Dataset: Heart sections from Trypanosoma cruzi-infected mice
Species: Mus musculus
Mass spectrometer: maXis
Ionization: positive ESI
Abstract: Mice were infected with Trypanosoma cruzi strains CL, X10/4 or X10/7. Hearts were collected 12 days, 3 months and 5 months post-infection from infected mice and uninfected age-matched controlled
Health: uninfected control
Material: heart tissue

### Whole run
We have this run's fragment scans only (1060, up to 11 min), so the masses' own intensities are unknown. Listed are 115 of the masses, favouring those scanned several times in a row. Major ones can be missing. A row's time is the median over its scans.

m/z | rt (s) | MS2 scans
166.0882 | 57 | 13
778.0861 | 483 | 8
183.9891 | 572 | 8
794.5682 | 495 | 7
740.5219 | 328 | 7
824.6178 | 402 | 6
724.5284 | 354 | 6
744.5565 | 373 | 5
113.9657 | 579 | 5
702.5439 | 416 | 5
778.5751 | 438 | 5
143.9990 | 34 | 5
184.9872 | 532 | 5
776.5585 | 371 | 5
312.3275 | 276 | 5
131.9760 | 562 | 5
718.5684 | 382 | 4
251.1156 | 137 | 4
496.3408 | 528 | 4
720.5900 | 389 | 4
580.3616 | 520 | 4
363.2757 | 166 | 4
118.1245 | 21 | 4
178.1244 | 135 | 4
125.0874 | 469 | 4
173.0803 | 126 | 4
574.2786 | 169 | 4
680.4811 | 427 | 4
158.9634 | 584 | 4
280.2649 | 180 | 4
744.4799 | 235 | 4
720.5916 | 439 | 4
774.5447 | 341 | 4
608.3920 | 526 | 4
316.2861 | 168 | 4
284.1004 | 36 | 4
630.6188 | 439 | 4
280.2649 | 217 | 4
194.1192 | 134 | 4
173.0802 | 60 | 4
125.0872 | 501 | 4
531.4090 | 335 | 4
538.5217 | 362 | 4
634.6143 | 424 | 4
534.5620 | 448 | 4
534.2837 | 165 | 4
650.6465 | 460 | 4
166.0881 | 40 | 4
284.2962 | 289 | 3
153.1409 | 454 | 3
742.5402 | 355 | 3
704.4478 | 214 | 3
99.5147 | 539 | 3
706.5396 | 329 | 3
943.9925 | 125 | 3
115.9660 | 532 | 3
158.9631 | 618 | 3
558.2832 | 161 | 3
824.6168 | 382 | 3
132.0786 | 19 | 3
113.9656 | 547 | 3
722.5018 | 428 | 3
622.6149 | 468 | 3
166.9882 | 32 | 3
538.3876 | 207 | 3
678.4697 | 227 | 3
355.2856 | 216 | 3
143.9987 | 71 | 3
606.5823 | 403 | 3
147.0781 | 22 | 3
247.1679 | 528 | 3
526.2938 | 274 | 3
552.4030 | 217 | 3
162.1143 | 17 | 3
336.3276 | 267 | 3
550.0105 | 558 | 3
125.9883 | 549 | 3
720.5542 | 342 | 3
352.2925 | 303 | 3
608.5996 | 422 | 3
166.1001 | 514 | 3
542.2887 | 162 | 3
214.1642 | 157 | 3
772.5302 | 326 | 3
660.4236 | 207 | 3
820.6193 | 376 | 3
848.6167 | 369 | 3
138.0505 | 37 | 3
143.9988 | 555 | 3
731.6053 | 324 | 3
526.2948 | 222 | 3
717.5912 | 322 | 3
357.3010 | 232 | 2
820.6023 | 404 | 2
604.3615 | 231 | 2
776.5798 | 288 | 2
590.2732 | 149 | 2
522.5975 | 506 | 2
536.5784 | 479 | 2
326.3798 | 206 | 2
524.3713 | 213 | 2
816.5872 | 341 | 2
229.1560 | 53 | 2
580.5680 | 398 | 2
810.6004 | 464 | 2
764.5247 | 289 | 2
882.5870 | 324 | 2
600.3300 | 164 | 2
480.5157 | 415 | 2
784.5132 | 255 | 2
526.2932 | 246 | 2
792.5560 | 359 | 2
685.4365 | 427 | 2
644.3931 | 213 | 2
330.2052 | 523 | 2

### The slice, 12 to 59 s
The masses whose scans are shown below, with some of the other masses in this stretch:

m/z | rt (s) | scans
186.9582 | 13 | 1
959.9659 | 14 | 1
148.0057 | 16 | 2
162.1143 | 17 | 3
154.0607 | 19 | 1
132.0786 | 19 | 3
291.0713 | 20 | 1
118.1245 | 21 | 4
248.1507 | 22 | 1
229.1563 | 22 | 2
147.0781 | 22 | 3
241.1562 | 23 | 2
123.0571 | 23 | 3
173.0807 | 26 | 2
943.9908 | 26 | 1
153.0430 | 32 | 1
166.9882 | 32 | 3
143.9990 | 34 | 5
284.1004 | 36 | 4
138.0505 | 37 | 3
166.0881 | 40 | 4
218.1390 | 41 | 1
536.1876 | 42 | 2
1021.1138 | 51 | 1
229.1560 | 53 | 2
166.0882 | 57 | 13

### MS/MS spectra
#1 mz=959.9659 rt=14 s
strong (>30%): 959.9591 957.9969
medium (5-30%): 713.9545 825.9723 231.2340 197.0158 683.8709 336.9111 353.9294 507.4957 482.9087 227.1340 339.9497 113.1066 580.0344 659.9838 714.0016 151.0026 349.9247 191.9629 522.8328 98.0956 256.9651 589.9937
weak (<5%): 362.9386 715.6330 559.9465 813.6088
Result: Fragments with one fitting formula: 113.1066 C6H13N2+, 98.0956 C6H12N+. Formula: undetermined. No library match.

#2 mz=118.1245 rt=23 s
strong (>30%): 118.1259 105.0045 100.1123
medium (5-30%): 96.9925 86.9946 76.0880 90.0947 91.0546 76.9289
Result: Fragments with one fitting formula: 100.1123 C6H14N+. Formula: undetermined. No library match.

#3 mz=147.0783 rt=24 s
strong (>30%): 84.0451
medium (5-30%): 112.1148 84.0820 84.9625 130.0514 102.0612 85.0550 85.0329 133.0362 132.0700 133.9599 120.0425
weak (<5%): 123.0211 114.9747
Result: [M+H]+ of C5H10N2O3, probably Glutamine, NC(=O)CCC(N)C(=O)O. (p = 0.77). Likely class: Carboxylic acids and derivatives. A better scan would help confirm this.
Ranked candidates for C5H10N2O3 [M+H]+:
  Glutamine, NC(=O)CCC(N)C(=O)O 0.77
  something else 0.23
Fragment ions:
  84.0451 = C4H6NO+ (CH5NO2 lost)
  130.0514 = C5H8NO3+ (NH3 lost)

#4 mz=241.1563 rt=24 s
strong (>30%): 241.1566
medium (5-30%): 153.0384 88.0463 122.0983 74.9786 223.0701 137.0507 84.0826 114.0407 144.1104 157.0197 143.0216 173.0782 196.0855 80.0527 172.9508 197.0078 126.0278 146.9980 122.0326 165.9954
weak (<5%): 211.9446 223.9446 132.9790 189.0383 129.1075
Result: Ion formula probably C12H21N2O3+. A better scan would help confirm this.

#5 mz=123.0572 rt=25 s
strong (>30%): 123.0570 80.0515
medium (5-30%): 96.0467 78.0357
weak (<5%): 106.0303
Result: Precursor loses HCN to 96.0467, HNCO to 80.0515, CH3NO to 78.0357. Formula: undetermined. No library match.

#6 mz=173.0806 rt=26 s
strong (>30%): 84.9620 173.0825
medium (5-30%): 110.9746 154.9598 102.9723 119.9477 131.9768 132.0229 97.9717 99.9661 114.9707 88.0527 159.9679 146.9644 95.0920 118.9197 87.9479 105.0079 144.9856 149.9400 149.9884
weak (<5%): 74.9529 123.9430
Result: Likely inorganic or metal-containing ion. A better scan would help confirm this. (p = 0.78)

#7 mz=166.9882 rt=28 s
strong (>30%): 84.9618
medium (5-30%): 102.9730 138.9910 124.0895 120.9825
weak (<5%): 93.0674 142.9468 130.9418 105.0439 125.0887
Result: Likely inorganic or metal-containing ion. (p = 0.80)

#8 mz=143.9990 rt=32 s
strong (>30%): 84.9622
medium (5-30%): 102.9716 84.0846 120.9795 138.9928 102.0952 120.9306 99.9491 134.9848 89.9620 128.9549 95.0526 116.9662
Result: Likely inorganic or metal-containing ion. (p = 0.80)

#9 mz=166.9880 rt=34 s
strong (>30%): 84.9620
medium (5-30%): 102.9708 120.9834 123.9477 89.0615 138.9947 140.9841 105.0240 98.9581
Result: Likely inorganic or metal-containing ion. (p = 0.80)

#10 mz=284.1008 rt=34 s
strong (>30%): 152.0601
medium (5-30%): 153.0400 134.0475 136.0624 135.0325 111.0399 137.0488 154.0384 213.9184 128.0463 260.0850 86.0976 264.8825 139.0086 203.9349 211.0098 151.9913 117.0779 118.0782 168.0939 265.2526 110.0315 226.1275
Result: Likely formula C10H13N5O5 ([M+H]+, ion C10H14N5O5+).

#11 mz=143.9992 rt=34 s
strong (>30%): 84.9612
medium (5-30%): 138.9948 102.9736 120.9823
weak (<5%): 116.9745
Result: Likely inorganic or metal-containing ion. (p = 0.80)

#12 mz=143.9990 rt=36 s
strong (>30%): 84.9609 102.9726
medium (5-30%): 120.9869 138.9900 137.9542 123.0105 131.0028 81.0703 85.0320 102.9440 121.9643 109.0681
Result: Likely inorganic or metal-containing ion. (p = 0.80)

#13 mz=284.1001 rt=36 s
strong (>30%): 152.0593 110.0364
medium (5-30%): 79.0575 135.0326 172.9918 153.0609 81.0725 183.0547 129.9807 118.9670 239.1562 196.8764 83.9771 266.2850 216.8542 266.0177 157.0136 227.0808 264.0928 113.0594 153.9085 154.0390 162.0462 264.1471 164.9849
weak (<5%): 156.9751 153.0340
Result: Likely formula C10H13N5O5 ([M+H]+, ion C10H14N5O5+). (p = 0.84).
Ranked candidates for C10H13N5O5 [M+H]+:
  Guanosine, Nc1nc2c(ncn2C2OC(CO)C(O)C2O)c(=O)[nH]1 0.35
  CC1OC(O)(n2cnc3c(=O)[nH]c(N)nc32)C(O)C1O 0.04
  Nc1nc2c(ncn2CC2OC(O)C(O)C2O)c(=O)[nH]1 0.03
  something else 0.58
Fragment ions:
  113.0594 = C6H9O2+ (C4H5N5O3 lost)
  157.0136 = C6H5O5+ (C4H9N5 lost)

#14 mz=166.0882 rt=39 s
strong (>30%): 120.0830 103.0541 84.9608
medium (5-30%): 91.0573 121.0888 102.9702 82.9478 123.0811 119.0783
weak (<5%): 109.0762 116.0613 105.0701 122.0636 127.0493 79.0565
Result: Ion formula probably C9H12NO2+. A better scan would help confirm this.

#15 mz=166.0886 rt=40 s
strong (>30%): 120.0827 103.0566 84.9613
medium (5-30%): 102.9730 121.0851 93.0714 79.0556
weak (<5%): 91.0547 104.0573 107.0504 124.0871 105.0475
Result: Precursor loses CH2O2 to 120.0827. Fragments with one fitting formula: 93.0714 C7H9+, 79.0556 C6H7+. Formula: undetermined. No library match.

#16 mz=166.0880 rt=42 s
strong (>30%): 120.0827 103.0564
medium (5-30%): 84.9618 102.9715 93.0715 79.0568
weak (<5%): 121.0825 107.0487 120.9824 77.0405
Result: Ion formula probably C9H12NO2+. A better scan would help confirm this.

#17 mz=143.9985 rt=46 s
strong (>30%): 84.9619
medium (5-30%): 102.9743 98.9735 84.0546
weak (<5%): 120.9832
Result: Likely inorganic or metal-containing ion. (p = 0.80)

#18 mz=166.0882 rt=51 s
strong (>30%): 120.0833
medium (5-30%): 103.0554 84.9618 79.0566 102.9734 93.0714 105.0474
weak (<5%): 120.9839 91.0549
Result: Ion formula probably C9H12NO2+. A better scan would help confirm this.

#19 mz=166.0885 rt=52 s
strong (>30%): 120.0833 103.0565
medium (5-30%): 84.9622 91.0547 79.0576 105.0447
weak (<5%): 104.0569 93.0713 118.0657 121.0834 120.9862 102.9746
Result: Precursor loses CH2O2 to 120.0833. Fragments with one fitting formula: 91.0547 C7H7+. Formula: undetermined. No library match.

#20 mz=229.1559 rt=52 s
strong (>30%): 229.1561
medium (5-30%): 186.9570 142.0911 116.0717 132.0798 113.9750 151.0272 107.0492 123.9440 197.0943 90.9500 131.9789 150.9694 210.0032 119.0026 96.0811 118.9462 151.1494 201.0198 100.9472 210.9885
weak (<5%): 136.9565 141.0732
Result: Ion formula probably C11H21N2O3+. A better scan would help confirm this.

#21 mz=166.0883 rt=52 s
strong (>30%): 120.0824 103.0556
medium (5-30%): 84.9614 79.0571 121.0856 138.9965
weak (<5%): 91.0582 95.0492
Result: Tentatively Phenylalanine, NC(Cc1ccccc1)C(=O)O (C9H11NO2, [M+H]+). A better scan would help confirm this. (p = 0.66).
Ranked candidates for C9H11NO2 [M+H]+:
  Phenylalanine, NC(Cc1ccccc1)C(=O)O 0.66
  something else 0.34
Fragment ions:
  103.0556 = C8H7+ (CH5NO2 lost)
  120.0824 = C8H10N+ (CH2O2 lost)

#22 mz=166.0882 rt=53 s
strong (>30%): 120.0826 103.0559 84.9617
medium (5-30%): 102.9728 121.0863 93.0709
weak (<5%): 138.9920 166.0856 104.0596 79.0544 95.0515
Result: Tentatively Phenylalanine, NC(Cc1ccccc1)C(=O)O (C9H11NO2, [M+H]+). A better scan would help confirm this. (p = 0.56).
Ranked candidates for C9H11NO2 [M+H]+:
  Phenylalanine, NC(Cc1ccccc1)C(=O)O 0.56
  something else 0.44
Fragment ions:
  93.0709 = C7H9+ (C2H3NO2 lost)
  103.0559 = C8H7+ (CH5NO2 lost)
  120.0826 = C8H10N+ (CH2O2 lost)
  166.0856 = precursor

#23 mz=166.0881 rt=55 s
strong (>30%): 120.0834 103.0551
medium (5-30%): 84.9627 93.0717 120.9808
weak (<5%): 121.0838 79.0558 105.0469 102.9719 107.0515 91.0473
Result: Precursor loses CH2O2 to 120.0834. Fragments with one fitting formula: 93.0717 C7H9+. Formula: undetermined. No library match.

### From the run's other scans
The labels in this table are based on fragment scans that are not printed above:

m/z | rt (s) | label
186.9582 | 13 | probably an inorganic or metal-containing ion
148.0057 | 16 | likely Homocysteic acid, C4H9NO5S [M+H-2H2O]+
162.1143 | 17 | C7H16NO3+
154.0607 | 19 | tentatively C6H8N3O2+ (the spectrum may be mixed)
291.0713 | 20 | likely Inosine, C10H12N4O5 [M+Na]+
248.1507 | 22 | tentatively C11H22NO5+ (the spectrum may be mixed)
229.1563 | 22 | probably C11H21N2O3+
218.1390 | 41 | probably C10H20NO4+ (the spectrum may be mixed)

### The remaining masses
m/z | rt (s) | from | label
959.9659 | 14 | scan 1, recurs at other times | unknown (perhaps background, or a peak's tail)
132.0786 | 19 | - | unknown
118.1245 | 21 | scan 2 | unknown
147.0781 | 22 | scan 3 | likely Glutamine, C5H10N2O3 [M+H]+
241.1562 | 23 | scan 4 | tentatively C12H21N2O3+
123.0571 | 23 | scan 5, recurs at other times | unknown (perhaps background, or a peak's tail)
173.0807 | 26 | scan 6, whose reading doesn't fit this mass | unknown
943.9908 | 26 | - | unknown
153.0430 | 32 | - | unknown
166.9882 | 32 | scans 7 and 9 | probably an inorganic or metal-containing ion
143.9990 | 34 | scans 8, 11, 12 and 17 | probably an inorganic or metal-containing ion
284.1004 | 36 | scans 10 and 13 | probably C10H13N5O5 [M+H]+
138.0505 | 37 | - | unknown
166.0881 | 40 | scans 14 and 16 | tentatively C9H12NO2+
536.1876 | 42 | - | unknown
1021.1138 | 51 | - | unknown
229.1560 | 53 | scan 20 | tentatively C11H21N2O3+
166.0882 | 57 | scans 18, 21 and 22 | tentatively Phenylalanine, C9H11NO2 [M+H]+